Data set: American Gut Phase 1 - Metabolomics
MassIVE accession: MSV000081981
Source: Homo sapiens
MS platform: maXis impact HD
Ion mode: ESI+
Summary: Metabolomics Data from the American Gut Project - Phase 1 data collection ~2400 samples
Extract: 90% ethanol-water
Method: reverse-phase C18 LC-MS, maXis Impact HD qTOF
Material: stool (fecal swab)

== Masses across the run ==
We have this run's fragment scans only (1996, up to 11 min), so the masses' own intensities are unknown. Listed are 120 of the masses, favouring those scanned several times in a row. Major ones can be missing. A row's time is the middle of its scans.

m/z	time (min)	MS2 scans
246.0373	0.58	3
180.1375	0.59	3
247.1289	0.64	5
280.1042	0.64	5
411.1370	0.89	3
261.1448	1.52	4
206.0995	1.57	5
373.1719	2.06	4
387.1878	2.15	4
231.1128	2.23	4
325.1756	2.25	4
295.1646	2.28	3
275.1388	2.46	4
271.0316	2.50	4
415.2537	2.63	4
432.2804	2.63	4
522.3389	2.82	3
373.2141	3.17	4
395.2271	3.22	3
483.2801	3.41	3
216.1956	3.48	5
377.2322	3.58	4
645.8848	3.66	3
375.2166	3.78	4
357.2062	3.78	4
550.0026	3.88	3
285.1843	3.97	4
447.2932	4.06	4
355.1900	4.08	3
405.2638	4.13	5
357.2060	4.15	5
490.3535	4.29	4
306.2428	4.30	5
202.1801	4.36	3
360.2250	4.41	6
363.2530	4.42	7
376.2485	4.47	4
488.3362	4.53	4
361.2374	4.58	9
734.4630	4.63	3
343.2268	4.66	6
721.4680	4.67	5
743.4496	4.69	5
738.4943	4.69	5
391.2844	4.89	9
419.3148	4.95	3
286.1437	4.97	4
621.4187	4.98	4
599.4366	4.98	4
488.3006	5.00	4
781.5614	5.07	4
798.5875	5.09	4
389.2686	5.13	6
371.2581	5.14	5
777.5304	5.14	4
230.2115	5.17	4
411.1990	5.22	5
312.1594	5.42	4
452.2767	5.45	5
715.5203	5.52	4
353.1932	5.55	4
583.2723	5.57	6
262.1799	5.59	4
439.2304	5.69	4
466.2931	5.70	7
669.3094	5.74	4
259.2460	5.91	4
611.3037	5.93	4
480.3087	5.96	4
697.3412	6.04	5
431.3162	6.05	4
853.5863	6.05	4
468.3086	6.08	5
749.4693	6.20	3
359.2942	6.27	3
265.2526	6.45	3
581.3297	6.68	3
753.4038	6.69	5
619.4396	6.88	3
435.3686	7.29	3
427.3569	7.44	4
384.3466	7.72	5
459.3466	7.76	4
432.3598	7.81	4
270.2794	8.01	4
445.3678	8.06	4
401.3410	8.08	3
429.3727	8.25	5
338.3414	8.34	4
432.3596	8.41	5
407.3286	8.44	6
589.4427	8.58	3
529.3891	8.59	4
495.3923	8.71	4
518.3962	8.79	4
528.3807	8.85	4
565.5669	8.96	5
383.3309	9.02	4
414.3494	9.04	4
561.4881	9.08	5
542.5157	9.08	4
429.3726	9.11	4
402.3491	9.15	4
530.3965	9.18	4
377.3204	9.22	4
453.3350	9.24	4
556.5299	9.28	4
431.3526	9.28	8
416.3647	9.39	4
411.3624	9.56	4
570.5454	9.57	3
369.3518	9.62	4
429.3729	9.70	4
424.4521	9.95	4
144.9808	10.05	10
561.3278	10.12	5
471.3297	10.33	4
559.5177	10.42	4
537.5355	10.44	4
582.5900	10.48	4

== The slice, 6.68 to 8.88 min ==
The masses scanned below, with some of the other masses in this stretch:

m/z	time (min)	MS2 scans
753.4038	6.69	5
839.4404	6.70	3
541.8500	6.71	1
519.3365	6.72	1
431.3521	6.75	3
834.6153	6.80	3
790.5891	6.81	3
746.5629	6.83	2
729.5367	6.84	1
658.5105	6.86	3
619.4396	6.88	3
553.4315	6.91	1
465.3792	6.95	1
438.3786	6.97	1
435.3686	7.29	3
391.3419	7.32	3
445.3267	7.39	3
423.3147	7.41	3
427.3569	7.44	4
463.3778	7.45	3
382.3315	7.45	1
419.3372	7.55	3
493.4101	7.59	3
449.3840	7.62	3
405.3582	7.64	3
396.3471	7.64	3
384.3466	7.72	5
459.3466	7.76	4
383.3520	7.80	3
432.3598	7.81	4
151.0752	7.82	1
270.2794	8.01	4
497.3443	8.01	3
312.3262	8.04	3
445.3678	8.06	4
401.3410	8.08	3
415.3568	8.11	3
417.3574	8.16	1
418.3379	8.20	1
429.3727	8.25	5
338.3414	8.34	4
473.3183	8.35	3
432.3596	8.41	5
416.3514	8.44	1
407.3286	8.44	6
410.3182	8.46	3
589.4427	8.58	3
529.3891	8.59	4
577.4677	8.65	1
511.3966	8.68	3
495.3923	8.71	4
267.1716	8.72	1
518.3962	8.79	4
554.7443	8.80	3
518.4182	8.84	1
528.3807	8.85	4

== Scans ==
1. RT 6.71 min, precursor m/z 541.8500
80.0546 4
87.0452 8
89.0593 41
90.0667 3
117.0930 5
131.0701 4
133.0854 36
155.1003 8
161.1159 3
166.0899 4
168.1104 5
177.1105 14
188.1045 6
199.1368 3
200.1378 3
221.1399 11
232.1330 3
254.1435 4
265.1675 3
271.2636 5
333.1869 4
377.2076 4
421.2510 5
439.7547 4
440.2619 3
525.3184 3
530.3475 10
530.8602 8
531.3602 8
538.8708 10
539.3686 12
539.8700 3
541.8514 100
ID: Low-mass fragments fit 133.0854 C6H13O3+, 131.0701 C6H11O3+, 89.0593 C4H9O2+. Commonly read as 133.0854 (polyethylene glycol unit), 89.0593 (polyethylene glycol unit), though other structures fit. Formula: undetermined. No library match.

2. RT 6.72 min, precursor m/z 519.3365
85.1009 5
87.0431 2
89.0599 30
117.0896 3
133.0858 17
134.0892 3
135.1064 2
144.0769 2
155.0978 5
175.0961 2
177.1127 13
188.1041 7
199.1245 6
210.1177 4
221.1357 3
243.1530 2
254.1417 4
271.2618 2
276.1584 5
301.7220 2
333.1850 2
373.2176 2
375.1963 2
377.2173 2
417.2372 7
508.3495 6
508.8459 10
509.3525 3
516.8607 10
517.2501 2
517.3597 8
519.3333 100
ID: Low-mass fragments fit 144.0769 C5H10N3O2+, 133.0858 C6H13O3+, 89.0599 C4H9O2+, 85.1009 C6H13+. Commonly read as 133.0858 (polyethylene glycol unit), 89.0599 (polyethylene glycol unit), though other structures fit. Formula: undetermined. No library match.

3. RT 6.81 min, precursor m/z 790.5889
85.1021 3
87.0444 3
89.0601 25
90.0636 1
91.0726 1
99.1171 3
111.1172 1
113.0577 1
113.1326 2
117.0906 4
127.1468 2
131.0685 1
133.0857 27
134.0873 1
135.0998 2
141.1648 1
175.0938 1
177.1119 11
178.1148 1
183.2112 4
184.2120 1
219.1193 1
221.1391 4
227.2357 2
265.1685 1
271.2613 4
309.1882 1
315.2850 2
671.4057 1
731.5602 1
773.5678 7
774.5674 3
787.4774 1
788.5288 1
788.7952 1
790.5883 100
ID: Ion C39H84NO14+, likely [M+NH4]+ of C39H80O14; structure open. Likely class: Organooxygen compounds.
Peaks: 85.1021: C6H13+; 87.0444: C4H7O2+; 89.0601: C4H9O2+; 99.1171: C7H15+; 113.1326: C8H17+; 117.0906: C6H13O2+; 133.0857: C6H13O3+; 177.1119: C8H17O4+; 183.2112: C13H27+; 221.1391: C10H21O5+; 790.5883: C39H84NO14+ (precursor)
Structure candidates for C39H80O14 [M+NH4]+, most likely first: CCCCCCCCCCCCCOCCOCCOCCOCCOCCOCCOCCOCCOCCOCCOCCOCCOCCO, p=0.37; CC(C)CCCCCCCCCCOCCOCCOCCOCCOCCOCCOCCOCCOCCOCCOCCOCCOCCO, p=0.06; none of these, p=0.57

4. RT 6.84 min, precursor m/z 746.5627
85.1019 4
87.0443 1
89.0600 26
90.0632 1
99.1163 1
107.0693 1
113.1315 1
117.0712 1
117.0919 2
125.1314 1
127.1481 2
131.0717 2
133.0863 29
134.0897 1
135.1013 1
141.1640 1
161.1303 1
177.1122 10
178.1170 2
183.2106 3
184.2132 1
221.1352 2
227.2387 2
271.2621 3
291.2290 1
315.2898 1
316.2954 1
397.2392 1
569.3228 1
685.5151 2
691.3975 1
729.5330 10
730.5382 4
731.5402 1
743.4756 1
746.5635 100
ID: Ion C37H80NO13+, likely [M+NH4]+ of C37H76O13; structure open. Likely class: Organooxygen compounds.
Peaks: 85.1019: C6H13+; 87.0443: C4H7O2+; 89.0600: C4H9O2+; 113.1315: C8H17+; 117.0919: C6H13O2+; 127.1481: C9H19+; 133.0863: C6H13O3+; 141.1640: C10H21+; 177.1122: C8H17O4+; 183.2106: C13H27+; 271.2621: C17H35O2+; 315.2898: C19H39O3+; 746.5635: C37H80NO13+ (precursor)
Structure candidates for C37H76O13 [M+NH4]+, most likely first: CCCCCCCCCCCCCOCCOCCOCCOCCOCCOCCOCCOCCOCCOCCOCCOCCO, p=0.34; CC(C)CCCCCCCCCCOCCOCCOCCOCCOCCOCCOCCOCCOCCOCCOCCOCCO, p=0.06; none of these, p=0.60

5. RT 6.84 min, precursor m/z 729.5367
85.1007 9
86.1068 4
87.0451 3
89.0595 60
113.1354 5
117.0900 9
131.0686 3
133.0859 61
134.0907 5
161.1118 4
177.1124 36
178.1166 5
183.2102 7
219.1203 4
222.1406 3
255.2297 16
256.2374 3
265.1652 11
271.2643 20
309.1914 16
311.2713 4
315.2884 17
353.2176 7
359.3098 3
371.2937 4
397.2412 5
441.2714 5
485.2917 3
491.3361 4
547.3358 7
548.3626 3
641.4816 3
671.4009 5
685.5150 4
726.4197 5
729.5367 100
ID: Appears at about the same time as scan 4, and the two masses fit one molecule, C37H76O13, as [M+NH4]+ there and [M+H]+ here. [M+H]+ of C37H76O13; a weak lead is CCCCCCCCCCCCCOCCOCCOCCOCCOCCOCCOCCOCCOCCOCCOCCOCCO or something close to it. Likely class: Organooxygen compounds.
Peaks: 85.1007: C6H13+; 89.0595: C4H9O2+; 117.0900: C6H13O2+; 133.0859: C6H13O3+; 177.1124: C8H17O4+; 183.2102: C13H27+; 265.1652: C12H25O6+; 309.1914: C14H29O7+; 315.2884: C19H39O3+; 353.2176: C16H33O8+; 371.2937: C25H39O2+; 641.4816: C33H69O11+ loss of C4H8O2; 729.5367: C37H77O13+ (precursor)
Structure candidates for C37H76O13 [M+H]+, most likely first: CCCCCCCCCCCCCOCCOCCOCCOCCOCCOCCOCCOCCOCCOCCOCCOCCO, p=0.36; CC(C)CCCCCCCCCCOCCOCCOCCOCCOCCOCCOCCOCCOCCOCCOCCOCCO, p=0.06; CCCCCCC(CCCCC)COCCOCCOCCOCCOCCOCCOCCOCCOCCOCCOCCOCCO, p=0.05; CCCCCCCC(CCCCC)OCCOCCOCCOCCOCCOCCOCCOCCOCCOCCOCCOCCO, p=0.04; none of these, p=0.49

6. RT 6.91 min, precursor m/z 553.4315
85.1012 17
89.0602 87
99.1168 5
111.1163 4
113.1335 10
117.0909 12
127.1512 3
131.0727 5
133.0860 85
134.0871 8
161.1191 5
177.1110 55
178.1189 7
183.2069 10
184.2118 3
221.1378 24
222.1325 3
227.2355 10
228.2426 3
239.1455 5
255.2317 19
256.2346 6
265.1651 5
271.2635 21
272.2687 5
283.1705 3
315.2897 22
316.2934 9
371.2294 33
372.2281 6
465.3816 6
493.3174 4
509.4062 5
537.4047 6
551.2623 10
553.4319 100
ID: Ion C29H61O9+, likely [M+H]+ of C29H60O9; structure open. Likely class: Organooxygen compounds.
Peaks: 85.1012: C6H13+; 89.0602: C4H9O2+; 99.1168: C7H15+; 111.1163: C8H15+; 117.0909: C6H13O2+; 133.0860: C6H13O3+; 221.1378: C10H21O5+; 255.2317: C16H31O2+; 265.1651: C12H25O6+; 271.2635: C17H35O2+; 315.2897: C19H39O3+; 553.4319: C29H61O9+ (precursor)
Structure candidates for C29H60O9 [M+H]+, most likely first: CCCCCCCCCCCCCOCCOCCOCCOCCOCCOCCOCCOCCO, p=0.36; CC(C)CCCCCCCCCCOCCOCCOCCOCCOCCOCCOCCOCCO, p=0.05; none of these, p=0.59

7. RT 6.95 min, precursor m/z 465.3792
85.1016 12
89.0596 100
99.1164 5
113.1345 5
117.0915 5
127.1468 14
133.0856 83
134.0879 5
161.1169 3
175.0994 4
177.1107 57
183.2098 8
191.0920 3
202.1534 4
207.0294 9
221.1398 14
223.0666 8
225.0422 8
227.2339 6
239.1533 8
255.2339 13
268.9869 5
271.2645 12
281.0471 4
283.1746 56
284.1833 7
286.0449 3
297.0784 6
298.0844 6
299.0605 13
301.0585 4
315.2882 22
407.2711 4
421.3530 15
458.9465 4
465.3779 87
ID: Ion C25H53O7+, likely [M+H]+ of C25H52O7; structure open.
Peaks: 85.1016: C6H13+; 99.1164: C7H15+; 117.0915: C6H13O2+; 183.2098: C13H27+; 283.1746: C12H27O7+ loss of C13H26; 315.2882: C19H39O3+ loss of C6H14O4; 421.3530: C23H49O6+ loss of C2H4O; 465.3779: C25H53O7+ (precursor)
Structure candidates for C25H52O7 [M+H]+, most likely first: CCCCCCCCCCCCCOCCOCCOCCOCCOCCOCCO, p=0.34; CC(C)CCCCCCCCCCOCCOCCOCCOCCOCCOCCO, p=0.13; none of these, p=0.53

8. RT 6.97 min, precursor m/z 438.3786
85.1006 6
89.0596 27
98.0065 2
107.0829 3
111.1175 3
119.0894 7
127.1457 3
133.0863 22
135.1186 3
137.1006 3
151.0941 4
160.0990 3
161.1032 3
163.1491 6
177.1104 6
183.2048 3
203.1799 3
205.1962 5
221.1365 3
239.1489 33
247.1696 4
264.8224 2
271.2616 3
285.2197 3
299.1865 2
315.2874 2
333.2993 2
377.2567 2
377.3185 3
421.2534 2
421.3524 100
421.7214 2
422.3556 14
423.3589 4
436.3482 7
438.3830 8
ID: Composition C23H52NO6+; not identified further. This ion alone may not settle the call.
Peaks: 85.1006: C6H13+; 239.1489: C10H23O6+ loss of C13H29N; 421.3524: C23H49O6+ loss of NH3; 438.3830: C23H52NO6+ (precursor)

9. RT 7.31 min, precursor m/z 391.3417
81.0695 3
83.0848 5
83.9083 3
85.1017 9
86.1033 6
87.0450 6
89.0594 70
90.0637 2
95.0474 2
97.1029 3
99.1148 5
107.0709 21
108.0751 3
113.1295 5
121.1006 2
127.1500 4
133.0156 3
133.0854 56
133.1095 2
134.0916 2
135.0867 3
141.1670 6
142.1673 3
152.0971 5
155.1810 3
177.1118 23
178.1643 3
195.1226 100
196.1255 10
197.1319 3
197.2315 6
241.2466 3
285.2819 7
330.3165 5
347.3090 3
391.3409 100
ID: Ion C22H47O5+, likely [M+H]+ of C22H46O5; structure open. Likely class: Organooxygen compounds.
Peaks: 83.0848: C6H11+; 85.1017: C6H13+; 107.0709: C4H11O3+; 195.1226: C8H19O5+ loss of C14H28; 391.3409: C22H47O5+ (precursor)
Structure candidates for C22H46O5 [M+H]+, most likely first: 2-[2-[2-(2-tetradecoxyethoxy)ethoxy]ethoxy]ethanol, CCCCCCCCCCCCCCOCCOCCOCCOCCO, p=0.48; none of these, p=0.52

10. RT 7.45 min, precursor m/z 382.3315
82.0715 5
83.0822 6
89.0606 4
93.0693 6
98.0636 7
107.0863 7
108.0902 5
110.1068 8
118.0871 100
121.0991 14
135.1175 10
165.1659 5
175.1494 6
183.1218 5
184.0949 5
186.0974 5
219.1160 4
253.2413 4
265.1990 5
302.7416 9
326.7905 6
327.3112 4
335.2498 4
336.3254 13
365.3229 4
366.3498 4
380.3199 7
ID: Ion C23H44NO3+, likely [M+H]+ of C23H43NO3; structure open. Likely class: Carboxylic acids and derivatives.
Peaks: 93.0693: C7H9+; 107.0863: C8H11+; 118.0871: C5H12NO2+; 135.1175: C10H15+; 336.3254: C22H42NO+ loss of CH2O2

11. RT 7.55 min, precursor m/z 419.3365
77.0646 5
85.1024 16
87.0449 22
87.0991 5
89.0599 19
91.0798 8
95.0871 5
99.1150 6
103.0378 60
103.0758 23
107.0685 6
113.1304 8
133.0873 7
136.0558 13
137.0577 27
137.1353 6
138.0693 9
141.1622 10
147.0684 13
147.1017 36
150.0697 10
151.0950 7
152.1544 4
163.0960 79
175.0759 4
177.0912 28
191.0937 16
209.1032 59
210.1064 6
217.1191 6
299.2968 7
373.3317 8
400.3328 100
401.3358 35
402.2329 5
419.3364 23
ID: Low-mass fragments fit 147.1017 C7H15O3+, 89.0599 C4H9O2+. Commonly read as 89.0599 (polyethylene glycol unit), though other structures fit. Formula: undetermined. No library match.

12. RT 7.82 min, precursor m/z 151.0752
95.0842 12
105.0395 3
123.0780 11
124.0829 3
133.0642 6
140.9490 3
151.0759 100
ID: Composition C9H11O2+; not identified further.

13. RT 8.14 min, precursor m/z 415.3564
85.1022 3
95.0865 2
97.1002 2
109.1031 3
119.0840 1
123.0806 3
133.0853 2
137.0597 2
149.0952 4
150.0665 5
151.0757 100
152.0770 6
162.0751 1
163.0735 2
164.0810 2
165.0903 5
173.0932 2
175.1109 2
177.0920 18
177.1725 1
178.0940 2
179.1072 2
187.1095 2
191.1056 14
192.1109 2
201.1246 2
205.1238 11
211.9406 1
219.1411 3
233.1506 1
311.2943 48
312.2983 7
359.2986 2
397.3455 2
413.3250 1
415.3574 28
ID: Composition C28H47O2+; not identified further.
Peaks: 149.0952: C10H13O+; 151.0757: C9H11O2+; 165.0903: C10H13O2+; 191.1056: C12H15O2+; 311.2943: C20H39O2+ loss of C8H8; 415.3574: C28H47O2+ (precursor)
Structure candidates for C28H46O2 [M+H]+, most likely first: CC(C)=CCCC(C)CCCC(C)CCCC1(C)CCc2cc(O)c(C)c(C)c2O1, p=0.07; CC(C)=CCCC(C)CCCC(C)CCCC1(C)CCc2c(C)c(O)cc(C)c2O1, p=0.07; none of these, p=0.86

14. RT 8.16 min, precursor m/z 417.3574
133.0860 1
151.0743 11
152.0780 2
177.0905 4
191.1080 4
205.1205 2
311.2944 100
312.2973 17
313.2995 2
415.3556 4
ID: Ion C24H49O5+, likely [M+H]+ of C24H48O5; structure open. Likely class: Fatty Acyls.
Peaks: 151.0743: C9H11O2+; 311.2944: C20H39O2+ loss of C4H10O3
Structure candidates for C24H48O5 [M+H]+, most likely first: 2-[2-(2-hydroxyethoxy)ethoxy]ethyl octadecanoate, CCCCCCCCCCCCCCCCCC(=O)OCCOCCOCCO, p=0.49; 2-[2-(2-hydroxyethoxy)ethoxy]ethyl 16-methylheptadecanoate, CC(C)CCCCCCCCCCCCCCC(=O)OCCOCCOCCO, p=0.04; none of these, p=0.47

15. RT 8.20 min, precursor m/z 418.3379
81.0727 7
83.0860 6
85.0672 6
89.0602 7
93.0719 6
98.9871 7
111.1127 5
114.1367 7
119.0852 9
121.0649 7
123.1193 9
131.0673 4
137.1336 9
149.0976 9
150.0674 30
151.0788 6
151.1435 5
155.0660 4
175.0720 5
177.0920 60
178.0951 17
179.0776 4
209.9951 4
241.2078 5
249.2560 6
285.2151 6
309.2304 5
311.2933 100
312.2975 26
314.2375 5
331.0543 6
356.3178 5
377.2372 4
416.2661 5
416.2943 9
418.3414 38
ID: Low-mass fragments fit 121.0649 C8H9O+, 119.0852 C9H11+. Formula: undetermined. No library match.

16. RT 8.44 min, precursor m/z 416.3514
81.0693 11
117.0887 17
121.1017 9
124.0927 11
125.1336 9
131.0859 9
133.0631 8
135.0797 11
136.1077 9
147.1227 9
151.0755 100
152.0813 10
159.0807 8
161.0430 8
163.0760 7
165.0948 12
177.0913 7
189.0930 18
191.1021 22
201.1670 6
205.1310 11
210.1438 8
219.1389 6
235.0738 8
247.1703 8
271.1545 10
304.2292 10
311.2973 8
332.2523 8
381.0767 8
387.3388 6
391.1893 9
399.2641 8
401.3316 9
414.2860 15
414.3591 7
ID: Best ion formula, uncertain: C27H46NO2+. This scan alone may not settle the call.

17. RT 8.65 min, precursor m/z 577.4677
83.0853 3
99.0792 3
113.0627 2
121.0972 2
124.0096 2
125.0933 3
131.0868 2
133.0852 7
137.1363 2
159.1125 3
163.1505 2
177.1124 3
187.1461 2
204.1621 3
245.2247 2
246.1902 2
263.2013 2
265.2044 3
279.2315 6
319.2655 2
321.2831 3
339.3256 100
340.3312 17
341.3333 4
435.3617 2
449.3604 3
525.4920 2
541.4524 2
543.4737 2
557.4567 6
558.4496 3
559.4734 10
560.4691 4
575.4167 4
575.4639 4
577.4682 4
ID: Ion C32H65O8+, likely [M+H]+ of C32H64O8; structure open.
Peaks: 279.2315: C18H31O2+; 339.3256: C22H43O2+; 577.4682: C32H65O8+ (precursor)
Structure candidates for C32H64O8 [M+H]+, most likely first: CCCCCCCCCCCCCCCCCC(=O)OCCCCOCCOCCOCCOCCOCCO, p=0.19; CCCCCCCCCCCCCCCCCCCC(=O)OCCOCCOCCOCCOCCOCCO (in silico), p=0.13; CCCCCCCCC=CCCCCCCCCOCCOCCOCCOCCOCCOCCOCCO, p=0.03; none of these, p=0.65

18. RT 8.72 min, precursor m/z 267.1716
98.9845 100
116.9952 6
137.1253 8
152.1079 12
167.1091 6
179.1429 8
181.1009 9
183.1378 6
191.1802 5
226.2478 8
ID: Ion C12H28O4P+, likely [M+H]+ of C12H27O4P; structure open. Likely class: Organic phosphoric acids and derivatives.
Peaks: 98.9845: H4O4P+ loss of C12H24; 179.1429: C12H19O+
Structure candidates for C12H27O4P [M+H]+, most likely first: Tributyl phosphate, CCCCOP(=O)(OCCCC)OCCCC, p=0.35; none of these, p=0.65

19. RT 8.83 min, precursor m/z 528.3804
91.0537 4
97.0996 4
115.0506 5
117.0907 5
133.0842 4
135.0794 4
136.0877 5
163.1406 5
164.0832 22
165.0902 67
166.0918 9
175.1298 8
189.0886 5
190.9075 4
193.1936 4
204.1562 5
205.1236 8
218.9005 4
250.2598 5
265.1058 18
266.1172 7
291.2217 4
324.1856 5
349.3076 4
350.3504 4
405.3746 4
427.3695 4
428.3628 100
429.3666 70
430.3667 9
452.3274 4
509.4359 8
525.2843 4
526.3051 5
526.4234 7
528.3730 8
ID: Best ion formula, uncertain: C29H55NO5P+.

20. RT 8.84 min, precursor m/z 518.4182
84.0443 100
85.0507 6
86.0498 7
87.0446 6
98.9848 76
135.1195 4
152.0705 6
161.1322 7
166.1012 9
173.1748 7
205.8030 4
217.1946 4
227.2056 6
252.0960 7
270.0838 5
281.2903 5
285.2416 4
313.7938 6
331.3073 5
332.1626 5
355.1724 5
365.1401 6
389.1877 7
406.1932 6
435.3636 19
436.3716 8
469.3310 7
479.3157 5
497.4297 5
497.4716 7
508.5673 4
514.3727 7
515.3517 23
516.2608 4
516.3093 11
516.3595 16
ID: Best ion formula, uncertain: C30H57NNaO4+. This ion alone may not settle the call.
Peaks: 84.0443: C4H6NO+; 87.0446: C4H7O2+; 152.0705: C8H10NO2+; 161.1322: C12H17+; 217.1946: C16H25+; 285.2416: C17H33O3+

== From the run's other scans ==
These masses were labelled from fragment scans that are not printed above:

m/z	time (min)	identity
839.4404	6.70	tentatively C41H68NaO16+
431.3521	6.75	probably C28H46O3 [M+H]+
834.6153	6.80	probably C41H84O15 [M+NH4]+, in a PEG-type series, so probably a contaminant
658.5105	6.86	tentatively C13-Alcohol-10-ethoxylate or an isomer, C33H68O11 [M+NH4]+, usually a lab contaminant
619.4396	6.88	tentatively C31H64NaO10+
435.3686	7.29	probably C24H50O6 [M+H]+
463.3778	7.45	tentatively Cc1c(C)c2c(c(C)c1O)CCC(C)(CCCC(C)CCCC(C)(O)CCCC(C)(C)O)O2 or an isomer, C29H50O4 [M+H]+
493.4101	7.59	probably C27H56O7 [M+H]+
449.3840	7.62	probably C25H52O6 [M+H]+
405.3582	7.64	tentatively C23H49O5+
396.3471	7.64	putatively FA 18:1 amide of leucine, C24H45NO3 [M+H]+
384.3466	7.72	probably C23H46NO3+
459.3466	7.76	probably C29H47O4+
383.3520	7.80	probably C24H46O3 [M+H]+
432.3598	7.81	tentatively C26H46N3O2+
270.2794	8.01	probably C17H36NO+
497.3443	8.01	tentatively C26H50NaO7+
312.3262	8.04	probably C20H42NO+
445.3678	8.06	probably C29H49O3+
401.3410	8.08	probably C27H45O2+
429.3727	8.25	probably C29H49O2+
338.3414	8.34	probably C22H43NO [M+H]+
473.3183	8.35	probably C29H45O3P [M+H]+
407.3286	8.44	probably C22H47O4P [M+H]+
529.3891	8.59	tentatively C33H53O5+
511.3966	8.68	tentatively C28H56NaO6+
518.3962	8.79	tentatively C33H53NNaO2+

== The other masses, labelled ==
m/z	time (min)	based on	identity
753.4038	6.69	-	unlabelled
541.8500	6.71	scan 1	unlabelled
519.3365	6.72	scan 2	unlabelled
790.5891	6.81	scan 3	probably C39H80O14 [M+NH4]+, in a PEG-type series, so probably a contaminant
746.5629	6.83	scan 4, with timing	probably [M+NH4]+ of the molecule that gives 729.5367 (C37H76O13), usually a lab contaminant
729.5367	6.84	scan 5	tentatively CCCCCCCCCCCCCOCCOCCOCCOCCOCCOCCOCCOCCOCCOCCOCCOCCO or an isomer, C37H76O13 [M+H]+, usually a lab contaminant
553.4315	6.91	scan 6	probably C29H60O9 [M+H]+
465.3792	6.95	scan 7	probably C25H52O7 [M+H]+
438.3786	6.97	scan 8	probably C23H52NO6+, in a PEG-type series, so probably a contaminant
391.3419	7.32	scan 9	probably C22H46O5 [M+H]+
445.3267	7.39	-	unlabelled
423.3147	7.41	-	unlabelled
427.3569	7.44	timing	probably [M+H-2H2O]+ of the molecule that gives 463.3778 (C29H50O4)
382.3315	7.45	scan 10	probably C23H43NO3 [M+H]+
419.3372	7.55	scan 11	unlabelled
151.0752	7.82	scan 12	probably C9H11O2+
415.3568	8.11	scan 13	C28H47O2+
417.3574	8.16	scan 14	probably C24H48O5 [M+H]+
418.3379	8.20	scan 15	unlabelled
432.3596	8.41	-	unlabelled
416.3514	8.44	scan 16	tentatively C27H46NO2+
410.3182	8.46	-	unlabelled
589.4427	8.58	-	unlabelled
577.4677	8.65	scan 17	probably C32H64O8 [M+H]+
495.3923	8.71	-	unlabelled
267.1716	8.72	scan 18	probably C12H27O4P [M+H]+
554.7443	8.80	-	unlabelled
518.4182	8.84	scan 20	tentatively C30H57NNaO4+
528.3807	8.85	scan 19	tentatively C29H55NO5P+

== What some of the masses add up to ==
- At 6.84 min, 2 masses probably come from one molecule, tentatively CCCCCCCCCCCCCOCCOCCOCCOCCOCCOCCOCCOCCOCCOCCOCCOCCO or an isomer (C37H76O13), usually a lab contaminant: 729.5367 [M+H]+ and 746.5629 [M+NH4]+.
- At 7.45 min, 2 masses probably come from one molecule, tentatively Cc1c(C)c2c(c(C)c1O)CCC(C)(CCCC(C)CCCC(C)(O)CCCC(C)(C)O)O2 or an isomer (C29H50O4): 463.3778 [M+H]+ and 427.3569 [M+H-2H2O]+.